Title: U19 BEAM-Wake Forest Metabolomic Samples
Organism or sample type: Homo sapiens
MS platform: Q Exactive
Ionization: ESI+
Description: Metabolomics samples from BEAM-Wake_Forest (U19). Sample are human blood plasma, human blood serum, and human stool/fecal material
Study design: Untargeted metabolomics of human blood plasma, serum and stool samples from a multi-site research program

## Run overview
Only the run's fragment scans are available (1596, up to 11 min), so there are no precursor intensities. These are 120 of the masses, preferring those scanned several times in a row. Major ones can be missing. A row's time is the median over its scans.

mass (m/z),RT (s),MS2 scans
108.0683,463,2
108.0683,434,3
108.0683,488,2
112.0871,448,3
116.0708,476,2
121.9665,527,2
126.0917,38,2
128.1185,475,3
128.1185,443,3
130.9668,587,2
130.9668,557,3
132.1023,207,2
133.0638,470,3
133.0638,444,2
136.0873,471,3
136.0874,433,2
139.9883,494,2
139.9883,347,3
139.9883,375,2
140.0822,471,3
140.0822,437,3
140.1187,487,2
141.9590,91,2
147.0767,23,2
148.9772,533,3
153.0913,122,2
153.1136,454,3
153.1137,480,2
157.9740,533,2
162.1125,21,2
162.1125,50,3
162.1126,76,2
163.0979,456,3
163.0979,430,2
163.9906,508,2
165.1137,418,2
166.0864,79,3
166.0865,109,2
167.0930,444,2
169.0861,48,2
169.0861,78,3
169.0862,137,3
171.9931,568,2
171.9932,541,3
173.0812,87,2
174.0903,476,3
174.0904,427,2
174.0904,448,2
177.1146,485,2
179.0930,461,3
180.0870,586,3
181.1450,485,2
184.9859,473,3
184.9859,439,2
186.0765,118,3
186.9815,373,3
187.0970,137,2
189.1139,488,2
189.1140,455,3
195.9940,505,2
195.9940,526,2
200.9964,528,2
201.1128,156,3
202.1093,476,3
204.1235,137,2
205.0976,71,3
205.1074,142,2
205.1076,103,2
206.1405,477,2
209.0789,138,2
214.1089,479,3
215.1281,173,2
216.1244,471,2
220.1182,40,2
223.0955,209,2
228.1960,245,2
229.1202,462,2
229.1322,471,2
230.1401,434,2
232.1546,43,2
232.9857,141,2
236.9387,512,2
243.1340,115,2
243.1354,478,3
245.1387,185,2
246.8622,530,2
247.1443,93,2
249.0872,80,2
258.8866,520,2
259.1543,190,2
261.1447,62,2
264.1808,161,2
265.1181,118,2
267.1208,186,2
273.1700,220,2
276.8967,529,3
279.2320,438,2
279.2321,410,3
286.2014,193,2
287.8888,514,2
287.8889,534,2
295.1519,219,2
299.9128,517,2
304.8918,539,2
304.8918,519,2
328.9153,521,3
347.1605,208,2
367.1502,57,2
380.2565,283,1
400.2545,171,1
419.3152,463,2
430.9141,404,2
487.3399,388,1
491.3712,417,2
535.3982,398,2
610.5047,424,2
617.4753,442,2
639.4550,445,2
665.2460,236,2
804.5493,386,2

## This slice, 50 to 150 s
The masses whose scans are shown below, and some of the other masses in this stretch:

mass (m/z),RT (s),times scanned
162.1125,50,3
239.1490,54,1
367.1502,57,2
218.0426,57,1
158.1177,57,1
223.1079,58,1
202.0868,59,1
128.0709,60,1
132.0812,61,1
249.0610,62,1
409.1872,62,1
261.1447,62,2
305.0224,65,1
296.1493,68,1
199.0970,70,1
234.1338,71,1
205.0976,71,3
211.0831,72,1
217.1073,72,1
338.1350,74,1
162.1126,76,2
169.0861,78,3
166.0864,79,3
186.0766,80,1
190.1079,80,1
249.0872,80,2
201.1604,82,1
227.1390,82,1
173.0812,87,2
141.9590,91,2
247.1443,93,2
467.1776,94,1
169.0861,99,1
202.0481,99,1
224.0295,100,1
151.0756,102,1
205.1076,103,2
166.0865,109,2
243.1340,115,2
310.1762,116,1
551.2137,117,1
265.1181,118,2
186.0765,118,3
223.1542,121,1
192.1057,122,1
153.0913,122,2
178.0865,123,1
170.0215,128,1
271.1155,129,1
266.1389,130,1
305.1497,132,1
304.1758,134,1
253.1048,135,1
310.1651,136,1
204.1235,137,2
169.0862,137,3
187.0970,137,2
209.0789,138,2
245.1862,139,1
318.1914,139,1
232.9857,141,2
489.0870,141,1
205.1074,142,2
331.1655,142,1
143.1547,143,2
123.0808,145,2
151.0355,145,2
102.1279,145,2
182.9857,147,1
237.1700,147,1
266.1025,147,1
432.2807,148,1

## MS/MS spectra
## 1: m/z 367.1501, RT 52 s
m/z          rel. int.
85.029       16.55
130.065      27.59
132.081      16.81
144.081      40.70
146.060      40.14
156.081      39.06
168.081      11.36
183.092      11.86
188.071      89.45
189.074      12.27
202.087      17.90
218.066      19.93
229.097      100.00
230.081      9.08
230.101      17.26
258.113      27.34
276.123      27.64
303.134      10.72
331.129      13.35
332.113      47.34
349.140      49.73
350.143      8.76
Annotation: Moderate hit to 1-beta-D-Glucopyranosyl-L-tryptophan, NC(Cc1cn(C2OC(CO)C(O)C(O)C2O)c2ccccc12)C(=O)O; C17H22N2O7 as [M+H]+. The formula is firmer than the structure. Class: Nucleosides, nucleotides, and analogues > Nucleoside and nucleotide analogues.
Fragment ions: 85.029 = C4H5O2+; 130.065 = C9H8N+; 132.081 = C9H10N+; 144.081 = C10H10N+; 146.060 = C9H8NO+; 156.081 = C11H10N+; 168.081 = C12H10N+; 183.092 = C12H11N2+; 188.071 = C11H10NO2+; 202.087 = C12H12NO2+; 218.066 = C8H12NO6+; 229.097 = C13H13N2O2+; 230.081 = C13H12NO3+; 258.113 = C15H16NO3+; 276.123 = C15H18NO4+ loss of C2H5NO3; 303.134 = C16H19N2O4+ loss of CH2O2 + H2O; 332.113 = C17H18NO6+ loss of H2O + NH3

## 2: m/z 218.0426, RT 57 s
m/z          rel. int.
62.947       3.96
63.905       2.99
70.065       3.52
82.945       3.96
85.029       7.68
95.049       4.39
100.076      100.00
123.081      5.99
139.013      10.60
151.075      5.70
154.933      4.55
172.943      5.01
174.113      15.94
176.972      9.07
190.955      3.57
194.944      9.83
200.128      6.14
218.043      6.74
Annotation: Ion formula probably C9H9NNaO4+. This ion alone may not settle the call. Some main peaks are unassigned, so the spectrum may be mixed.

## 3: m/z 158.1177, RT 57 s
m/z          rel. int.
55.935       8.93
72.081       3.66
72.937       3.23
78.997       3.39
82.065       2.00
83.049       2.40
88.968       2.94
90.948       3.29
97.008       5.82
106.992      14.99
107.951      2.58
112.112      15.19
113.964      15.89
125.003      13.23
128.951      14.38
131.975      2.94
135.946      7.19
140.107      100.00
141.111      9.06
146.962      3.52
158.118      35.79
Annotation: The ion is C8H16NO2+. Confidence 1.00.
Fragment ions: 112.112 = C7H14N+ loss of CH2O2; 140.107 = C8H14NO+ loss of H2O; 158.118 = precursor

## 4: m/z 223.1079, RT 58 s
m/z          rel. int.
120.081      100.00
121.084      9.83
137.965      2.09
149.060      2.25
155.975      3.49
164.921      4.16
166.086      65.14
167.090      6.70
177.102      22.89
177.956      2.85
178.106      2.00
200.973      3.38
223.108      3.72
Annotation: C11H14N2O3, seen as [M+H]+. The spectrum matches Glycyl-L-phenylalanine, NCC(=O)NC(Cc1ccccc1)C(=O)O (MSI level 2). (Organic acids and derivatives / Carboxylic acids and derivatives).
Fragment ions: 120.081 = C8H10N+ phenylalanine immonium; 149.060 = C9H9O2+ (piece *C(Cc1ccccc1)C(=O)O); 166.086 = C9H12NO2+ (piece *NC(Cc1ccccc1)C(=O)O); 177.102 = C10H13N2O+ loss of CH2O2; 223.108 = precursor

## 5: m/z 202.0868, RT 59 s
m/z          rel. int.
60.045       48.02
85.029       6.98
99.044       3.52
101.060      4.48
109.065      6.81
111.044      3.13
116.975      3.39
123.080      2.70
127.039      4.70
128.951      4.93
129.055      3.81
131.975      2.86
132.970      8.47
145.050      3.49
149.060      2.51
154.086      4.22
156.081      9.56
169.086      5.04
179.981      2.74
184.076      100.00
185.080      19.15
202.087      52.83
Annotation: Precursor loses H2O to 184.076. Tentative formulas, best first: C12H12NO2+ 0.90. If C12H12NO2+: assigned ions: 184.076 C12H10NO+, 156.081 C11H10N+, 109.065 C7H9O+, 85.029 C4H5O2+, 60.045 C2H6NO+.

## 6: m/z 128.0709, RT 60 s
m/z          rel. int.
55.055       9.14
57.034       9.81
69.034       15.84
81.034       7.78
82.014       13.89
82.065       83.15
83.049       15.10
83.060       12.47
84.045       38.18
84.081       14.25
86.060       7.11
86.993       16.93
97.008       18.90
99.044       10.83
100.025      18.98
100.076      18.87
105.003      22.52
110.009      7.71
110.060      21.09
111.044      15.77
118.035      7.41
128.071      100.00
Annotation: The ion is C6H10NO2+. Confidence 1.00.
Structure candidates for C6H11NO3 [M+H-H2O]+, most likely first: Allysine, NC(CCCC=O)C(=O)O 9%; 4-amino-5-oxohexanoic acid, CC(=O)C(N)CCC(=O)O 5%; not listed 86%
Fragment ions: 55.055 = C4H7+ loss of C2H3NO2; 57.034 = C3H5O+ loss of C3H5NO; 69.034 = C4H5O+ loss of C2H5NO; 81.034 = C5H5O+ loss of CH5NO; 82.065 = C5H8N+ loss of CH2O2; 83.049 = C5H7O+ loss of CH3NO; 84.045 = C4H6NO+ loss of C2H4O; 84.081 = C5H10N+ loss of CO2; 86.060 = C4H8NO+ loss of C2H2O; 99.044 = C5H7O2+ loss of CH3N; 100.076 = C5H10NO+ loss of CO; 110.060 = C6H8NO+ loss of H2O; 111.044 = C6H7O2+ loss of NH3; 128.071 = precursor

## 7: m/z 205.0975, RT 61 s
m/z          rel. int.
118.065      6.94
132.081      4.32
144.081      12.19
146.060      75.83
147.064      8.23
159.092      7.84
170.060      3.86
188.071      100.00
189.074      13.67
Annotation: Level 2: Tryptophan | C11H12N2O2 | [M+H]+ | NC(Cc1c[nH]c2ccccc12)C(=O)O Alternative with the same formula: O=C(O)CNCc1c[nH]c2ccccc12. Belongs to Organoheterocyclic compounds / Indoles and derivatives.
Fragment ions: 118.065 = C8H8N+ loss of C3H5NO2; 132.081 = C9H10N+ loss of C2H3NO2; 144.081 = C10H10N+ loss of CH3NO2; 146.060 = C9H8NO+ loss of C2H5NO; 159.092 = C10H11N2+ loss of CH2O2; 170.060 = C11H8NO+ loss of H2O + NH3; 188.071 = C11H10NO2+ loss of NH3

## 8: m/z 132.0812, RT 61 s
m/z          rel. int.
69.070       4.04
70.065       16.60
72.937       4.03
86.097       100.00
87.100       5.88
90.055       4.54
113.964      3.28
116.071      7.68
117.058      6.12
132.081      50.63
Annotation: Ion formula probably C9H10N+. Some main peaks are unassigned, so the spectrum may be mixed.

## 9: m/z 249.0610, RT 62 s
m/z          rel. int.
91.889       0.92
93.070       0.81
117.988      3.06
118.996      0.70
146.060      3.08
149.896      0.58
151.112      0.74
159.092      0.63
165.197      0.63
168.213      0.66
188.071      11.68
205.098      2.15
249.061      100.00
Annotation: No annotation.

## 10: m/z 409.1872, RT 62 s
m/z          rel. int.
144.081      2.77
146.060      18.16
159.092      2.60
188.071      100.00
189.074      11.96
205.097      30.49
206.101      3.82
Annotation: The ion is C22H25N4O4+. Confidence 0.99. Class: Indoles and derivatives.
Fragment ions: 146.060 = C9H8NO+; 188.071 = C11H10NO2+; 205.097 = C11H13N2O2+

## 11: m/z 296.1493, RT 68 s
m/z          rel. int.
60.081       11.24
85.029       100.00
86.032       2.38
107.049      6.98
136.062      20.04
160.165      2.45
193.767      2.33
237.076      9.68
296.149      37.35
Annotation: The ion is C15H22NO5+. Confidence 1.00. Class: Fatty Acyls.
Structure candidates for C15H21NO5 [M+H]+, most likely first: 4-hydroxyphenylacetoylcarnitine, C[N+](C)(C)CC(CC(=O)[O-])OC(=O)Cc1ccc(O)cc1 28%; C[N+](C)(C)CC(CC(=O)[O-])OC(=O)Cc1cccc(O)c1 (in silico) 3%; not listed 69%
Fragment ions: 60.081 = C3H10N+; 85.029 = C4H5O2+; 107.049 = C7H7O+; 237.076 = C12H13O5+ loss of C3H9N; 296.149 = precursor

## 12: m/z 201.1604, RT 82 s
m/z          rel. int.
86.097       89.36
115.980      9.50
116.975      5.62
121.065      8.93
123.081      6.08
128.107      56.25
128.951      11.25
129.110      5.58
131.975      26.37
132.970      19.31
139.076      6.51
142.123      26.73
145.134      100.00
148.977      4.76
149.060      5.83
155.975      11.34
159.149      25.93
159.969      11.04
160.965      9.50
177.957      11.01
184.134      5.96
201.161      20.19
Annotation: Tentatively CCC(=O)NCCCCCNC(C)=O or a related isomer (C10H20N2O2, [M+H]+). The candidate was generated in silico. Confidence 0.90. Class: Carboxylic acids and derivatives.
Fragment ions: 86.097 = C5H12N+; 123.081 = C8H11O+; 128.107 = C7H14NO+ loss of C3H7NO; 142.123 = C8H16NO+ loss of C2H5NO; 145.134 = C7H17N2O+ loss of C3H4O; 159.149 = C8H19N2O+ loss of C2H2O; 184.134 = C10H18NO2+ loss of NH3; 201.161 = precursor

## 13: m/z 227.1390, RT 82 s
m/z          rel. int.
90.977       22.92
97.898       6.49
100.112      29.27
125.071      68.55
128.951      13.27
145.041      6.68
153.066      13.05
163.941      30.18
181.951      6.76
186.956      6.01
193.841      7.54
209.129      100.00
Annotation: Likely formula C11H18N2O3 ([M+H]+, ion C11H19N2O3+). Confidence 0.95.
Fragment ions: 100.112 = C6H14N+; 125.071 = C6H9N2O+; 153.066 = C7H9N2O2+ loss of C4H10O; 209.129 = C11H17N2O2+ loss of H2O

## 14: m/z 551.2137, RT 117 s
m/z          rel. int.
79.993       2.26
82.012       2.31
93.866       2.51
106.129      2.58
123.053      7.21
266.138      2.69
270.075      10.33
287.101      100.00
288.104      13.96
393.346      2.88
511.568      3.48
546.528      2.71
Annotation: The ion is C26H32N4NaO8+. Confidence 0.99. Class: Carboxylic acids and derivatives.
Fragment ions: 123.053 = C4H8N2NaO+; 270.075 = C13H13NNaO4+; 287.101 = C13H16N2NaO4+

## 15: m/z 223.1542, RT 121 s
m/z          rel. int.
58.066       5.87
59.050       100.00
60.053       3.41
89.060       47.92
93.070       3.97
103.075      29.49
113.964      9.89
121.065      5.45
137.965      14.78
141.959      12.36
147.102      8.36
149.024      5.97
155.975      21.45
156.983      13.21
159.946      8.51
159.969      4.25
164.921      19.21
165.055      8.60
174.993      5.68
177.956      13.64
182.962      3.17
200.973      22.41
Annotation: Likely formula C10H22O5 ([M+H]+, ion C10H23O5+). Confidence 0.96. Class: Organooxygen compounds.
Fragment ions: 59.050 = C3H7O+; 89.060 = C4H9O2+; 103.075 = C5H11O2+; 121.065 = C8H9O+; 147.102 = C7H15O3+ loss of C3H8O2

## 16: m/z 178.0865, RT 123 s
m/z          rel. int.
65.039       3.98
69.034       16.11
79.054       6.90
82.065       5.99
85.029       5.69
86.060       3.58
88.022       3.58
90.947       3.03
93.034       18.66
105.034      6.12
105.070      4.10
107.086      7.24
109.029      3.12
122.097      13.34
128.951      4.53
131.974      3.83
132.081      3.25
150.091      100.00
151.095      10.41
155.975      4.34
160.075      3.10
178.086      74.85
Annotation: The ion is C10H12NO2+. Confidence 0.97.
Fragment ions: 69.034 = C4H5O+; 79.054 = C6H7+ loss of C4H5NO2; 82.065 = C5H8N+ loss of C5H4O2; 85.029 = C4H5O2+ loss of C6H7N; 93.034 = C6H5O+ loss of C4H7NO; 105.034 = C7H5O+ loss of C3H7NO; 105.070 = C8H9+ loss of C2H3NO2; 107.086 = C8H11+ loss of C2HNO2; 122.097 = C8H12N+ loss of C2O2; 150.091 = C9H12NO+ loss of CO; 178.086 = precursor

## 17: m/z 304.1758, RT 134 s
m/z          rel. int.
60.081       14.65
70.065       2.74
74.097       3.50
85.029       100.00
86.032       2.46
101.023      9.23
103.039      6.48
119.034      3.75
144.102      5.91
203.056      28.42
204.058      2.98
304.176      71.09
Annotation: Fragments are those of a acylcarnitine. Mass fits CAR 7:1;O2, C14H25NO6, as [M+H]+.
Fragment ions: 60.081 = C3H10N+; 85.029 = C4H5O2+; 101.023 = C4H5O3+; 103.039 = C4H7O3+; 144.102 = C7H14NO2+; 203.056 = C8H11O6+; 304.176 = precursor

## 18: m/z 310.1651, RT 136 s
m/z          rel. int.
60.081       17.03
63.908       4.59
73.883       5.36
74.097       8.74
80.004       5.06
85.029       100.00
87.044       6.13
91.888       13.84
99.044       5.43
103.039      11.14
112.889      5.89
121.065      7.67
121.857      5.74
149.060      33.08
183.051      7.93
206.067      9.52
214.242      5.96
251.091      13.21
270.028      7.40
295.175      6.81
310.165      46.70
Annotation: The ion is C16H24NO5+. Confidence 0.94.
Fragment ions: 60.081 = C3H10N+; 74.097 = C4H12N+; 85.029 = C4H5O2+; 87.044 = C4H7O2+; 99.044 = C5H7O2+; 103.039 = C4H7O3+; 121.065 = C8H9O+; 149.060 = C9H9O2+; 251.091 = C13H15O5+ loss of C3H9N; 310.165 = precursor

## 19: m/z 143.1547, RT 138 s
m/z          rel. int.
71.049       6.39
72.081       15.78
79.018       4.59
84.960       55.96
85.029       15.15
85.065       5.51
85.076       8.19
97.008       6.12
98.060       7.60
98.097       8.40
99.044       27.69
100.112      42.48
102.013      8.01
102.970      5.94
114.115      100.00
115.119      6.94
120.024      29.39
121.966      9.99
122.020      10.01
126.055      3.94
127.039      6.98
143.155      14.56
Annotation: Likely formula C8H18N2 ([M+H]+, ion C8H19N2+). Confidence 0.84.
Fragment ions: 72.081 = C4H10N+ loss of C4H9N; 85.076 = C4H9N2+ loss of C4H10; 98.097 = C6H12N+ loss of C2H7N; 100.112 = C6H14N+ loss of C2H5N; 143.155 = precursor

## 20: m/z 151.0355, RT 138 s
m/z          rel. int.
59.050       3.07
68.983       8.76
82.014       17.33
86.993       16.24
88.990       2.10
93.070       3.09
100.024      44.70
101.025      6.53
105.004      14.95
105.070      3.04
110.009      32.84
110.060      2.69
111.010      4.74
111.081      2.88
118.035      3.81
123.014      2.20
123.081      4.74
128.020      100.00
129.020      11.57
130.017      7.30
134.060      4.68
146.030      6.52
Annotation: Reads as magnesium adduct ion (MgC5H7N2O2+). Confidence 0.79.

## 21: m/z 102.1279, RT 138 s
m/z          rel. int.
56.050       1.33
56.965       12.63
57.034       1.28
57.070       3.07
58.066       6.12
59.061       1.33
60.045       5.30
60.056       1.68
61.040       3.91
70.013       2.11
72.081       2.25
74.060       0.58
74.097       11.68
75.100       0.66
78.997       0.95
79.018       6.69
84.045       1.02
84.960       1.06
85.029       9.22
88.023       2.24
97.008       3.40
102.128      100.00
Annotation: Likely formula C6H15N ([M+H]+, ion C6H16N+).

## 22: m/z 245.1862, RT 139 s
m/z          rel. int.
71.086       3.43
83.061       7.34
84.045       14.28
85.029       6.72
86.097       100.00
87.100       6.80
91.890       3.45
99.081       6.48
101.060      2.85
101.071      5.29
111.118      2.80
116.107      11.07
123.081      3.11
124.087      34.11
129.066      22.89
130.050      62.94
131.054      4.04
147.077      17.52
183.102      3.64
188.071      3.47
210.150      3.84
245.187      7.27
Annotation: Likely formula C12H24N2O3 ([M+H]+, ion C12H25N2O3+). Confidence 0.95. Class: Carboxylic acids and derivatives.
Fragment ions: 83.061 = C4H7N2+; 84.045 = C4H6NO+; 85.029 = C4H5O2+; 86.097 = C5H12N+; 99.081 = C6H11O+; 101.071 = C4H9N2O+; 116.107 = C6H14NO+; 129.066 = C5H9N2O2+; 130.050 = C5H8NO3+; 147.077 = C5H11N2O3+ loss of C7H14; 245.187 = precursor

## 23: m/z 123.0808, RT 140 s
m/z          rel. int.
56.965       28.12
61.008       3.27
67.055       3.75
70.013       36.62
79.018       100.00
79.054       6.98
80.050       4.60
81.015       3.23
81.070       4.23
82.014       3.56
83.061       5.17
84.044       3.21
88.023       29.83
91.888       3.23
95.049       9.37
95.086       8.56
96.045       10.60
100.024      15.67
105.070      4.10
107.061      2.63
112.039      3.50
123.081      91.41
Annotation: Likely formula C8H10O ([M+H]+, ion C8H11O+).

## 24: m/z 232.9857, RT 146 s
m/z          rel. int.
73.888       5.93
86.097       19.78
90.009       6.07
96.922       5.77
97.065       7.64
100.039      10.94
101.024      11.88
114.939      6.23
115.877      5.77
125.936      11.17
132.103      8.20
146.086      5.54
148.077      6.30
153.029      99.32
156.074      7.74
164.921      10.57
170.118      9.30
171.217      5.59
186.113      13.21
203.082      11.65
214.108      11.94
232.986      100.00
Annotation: Precursor loses SO3 to 153.029. By mass alone: 101.024 C4H5O3+.

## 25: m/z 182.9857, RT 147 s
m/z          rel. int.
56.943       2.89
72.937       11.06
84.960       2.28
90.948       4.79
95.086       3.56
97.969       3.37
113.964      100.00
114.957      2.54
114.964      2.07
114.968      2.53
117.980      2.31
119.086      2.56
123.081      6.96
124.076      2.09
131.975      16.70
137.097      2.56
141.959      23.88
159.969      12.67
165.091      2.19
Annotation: Reads as inorganic or metal-containing ion. Confidence 0.80.

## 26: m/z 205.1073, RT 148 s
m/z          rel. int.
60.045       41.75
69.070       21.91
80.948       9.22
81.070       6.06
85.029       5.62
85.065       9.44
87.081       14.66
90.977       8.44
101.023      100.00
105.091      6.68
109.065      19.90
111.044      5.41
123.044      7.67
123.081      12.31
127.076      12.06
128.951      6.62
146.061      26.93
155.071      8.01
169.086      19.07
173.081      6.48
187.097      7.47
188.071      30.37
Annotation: Likely formula C9H16O5 ([M+H]+, ion C9H17O5+). Confidence 0.77.
Structure candidates for C9H16O5 [M+H]+, most likely first: 4-(5-hydroxypentoxy)-4-oxobutanoic acid, O=C(O)CCC(=O)OCCCCCO 28%; 4-(4-hydroxypentoxy)-4-oxobutanoic acid, CC(O)CCCOC(=O)CCC(=O)O 16%; 4-(5-hydroxypentan-2-yloxy)-4-oxobutanoic acid, CC(CCCO)OC(=O)CCC(=O)O 4%; not listed 52%
Fragment ions: 69.070 = C5H9+; 81.070 = C6H9+; 85.029 = C4H5O2+; 85.065 = C5H9O+; 87.081 = C5H11O+; 101.023 = C4H5O3+; 105.091 = C5H13O2+; 109.065 = C7H9O+; 111.044 = C6H7O2+; 123.044 = C7H7O2+; 123.081 = C8H11O+; 127.076 = C7H11O2+ loss of C2H6O3; 155.071 = C8H11O3+; 169.086 = C9H13O3+ loss of 2 H2O; 173.081 = C8H13O4+ loss of CH4O; 187.097 = C9H15O4+ loss of H2O

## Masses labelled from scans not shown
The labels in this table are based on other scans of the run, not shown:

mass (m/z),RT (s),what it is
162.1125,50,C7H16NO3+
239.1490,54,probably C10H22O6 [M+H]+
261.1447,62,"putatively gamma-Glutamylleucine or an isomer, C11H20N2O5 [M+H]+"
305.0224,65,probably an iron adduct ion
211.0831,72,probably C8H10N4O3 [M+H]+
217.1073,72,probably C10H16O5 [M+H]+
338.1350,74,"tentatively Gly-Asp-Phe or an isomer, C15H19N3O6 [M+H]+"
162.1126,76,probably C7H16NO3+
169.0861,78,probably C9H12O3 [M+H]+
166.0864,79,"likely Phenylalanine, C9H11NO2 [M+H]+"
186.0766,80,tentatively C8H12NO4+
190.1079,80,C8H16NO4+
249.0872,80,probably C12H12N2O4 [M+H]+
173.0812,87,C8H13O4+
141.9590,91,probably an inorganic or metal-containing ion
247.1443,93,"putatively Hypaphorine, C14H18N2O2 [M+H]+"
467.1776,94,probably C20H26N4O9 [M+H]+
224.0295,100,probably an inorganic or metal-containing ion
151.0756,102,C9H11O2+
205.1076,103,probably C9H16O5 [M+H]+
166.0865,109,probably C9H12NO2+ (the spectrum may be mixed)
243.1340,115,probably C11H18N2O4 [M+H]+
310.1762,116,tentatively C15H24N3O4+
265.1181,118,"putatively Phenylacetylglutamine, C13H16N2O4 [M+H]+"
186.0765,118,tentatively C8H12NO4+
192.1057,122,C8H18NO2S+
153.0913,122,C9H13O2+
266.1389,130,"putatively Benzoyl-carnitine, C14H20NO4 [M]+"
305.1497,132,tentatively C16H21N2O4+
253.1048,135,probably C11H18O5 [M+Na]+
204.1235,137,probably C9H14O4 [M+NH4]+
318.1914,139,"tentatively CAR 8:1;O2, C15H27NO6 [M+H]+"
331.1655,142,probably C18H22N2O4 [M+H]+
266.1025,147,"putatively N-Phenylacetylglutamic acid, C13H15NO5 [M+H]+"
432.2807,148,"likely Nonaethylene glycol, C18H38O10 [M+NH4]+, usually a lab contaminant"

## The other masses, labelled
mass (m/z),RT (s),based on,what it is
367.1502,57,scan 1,"tentatively 1-beta-D-Glucopyranosyl-L-tryptophan or an isomer, C17H22N2O7 [M+H]+"
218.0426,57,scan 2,tentatively C9H9NNaO4+ (the spectrum may be mixed)
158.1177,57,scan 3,C8H16NO2+
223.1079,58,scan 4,"putatively Glycyl-L-phenylalanine, C11H14N2O3 [M+H]+"
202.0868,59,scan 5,unlabelled
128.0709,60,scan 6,C6H10NO2+
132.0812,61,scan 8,tentatively C9H10N+ (the spectrum may be mixed)
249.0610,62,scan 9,unlabelled
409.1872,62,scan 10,C22H25N4O4+
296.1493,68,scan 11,C15H22NO5+
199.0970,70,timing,probably [M+H-H2O]+ of the molecule that gives 217.1073 (C10H16O5)
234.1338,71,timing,probably [M+NH4]+ of the molecule that gives 217.1073 (C10H16O5)
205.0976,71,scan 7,"putatively Tryptophan or an isomer, C11H12N2O2 [M+H]+"
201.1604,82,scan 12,"tentatively CCC(=O)NCCCCCNC(C)=O or an isomer, C10H20N2O2 [M+H]+"
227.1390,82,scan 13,probably C11H18N2O3 [M+H]+
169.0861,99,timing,probably [M+H-2H2O]+ of the molecule that gives 205.1076 (C9H16O5)
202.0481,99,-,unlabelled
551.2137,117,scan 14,C26H32N4NaO8+
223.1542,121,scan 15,probably C10H22O5 [M+H]+
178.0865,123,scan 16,C10H12NO2+
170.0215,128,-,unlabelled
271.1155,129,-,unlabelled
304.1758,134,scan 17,"CAR 7:1;O2, C14H25NO6 [M+H]+"
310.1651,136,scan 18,C16H24NO5+
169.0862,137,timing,probably [M+H-H2O]+ of the molecule that gives 204.1235 (C9H14O4)
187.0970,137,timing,probably [M+H-H2O]+ of the molecule that gives 205.1074 (C9H16O5)
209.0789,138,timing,probably [M+Na]+ of the molecule that gives 204.1235 (C9H14O4)
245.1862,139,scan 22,probably C12H24N2O3 [M+H]+
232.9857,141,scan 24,unlabelled
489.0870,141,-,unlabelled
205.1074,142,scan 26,probably C9H16O5 [M+H]+
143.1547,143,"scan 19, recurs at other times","probably C8H18N2 [M+H]+ (perhaps background, or a peak's tail)"
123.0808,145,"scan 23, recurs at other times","probably C8H10O [M+H]+ (perhaps background, or a peak's tail)"
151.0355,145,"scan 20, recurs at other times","probably a magnesium adduct ion (perhaps background, or a peak's tail)"
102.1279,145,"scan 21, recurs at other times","probably C6H15N [M+H]+ (perhaps background, or a peak's tail)"
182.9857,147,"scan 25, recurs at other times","probably an inorganic or metal-containing ion (perhaps background, or a peak's tail)"
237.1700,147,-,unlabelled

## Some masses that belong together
- At 72 s, 3 masses probably come from one molecule, C10H16O5: 217.1073 [M+H]+, 234.1338 [M+NH4]+ and 199.0970 [M+H-H2O]+.
- At 103 s, 2 masses probably come from one molecule, C9H16O5: 205.1076 [M+H]+ and 169.0861 [M+H-2H2O]+.
- At 137 s, 3 masses probably come from one molecule, C9H14O4: 204.1235 [M+NH4]+, 209.0789 [M+Na]+ and 169.0862 [M+H-H2O]+.
- At 142 s, 2 masses probably come from one molecule, C9H16O5: 205.1074 [M+H]+ and 187.0970 [M+H-H2O]+.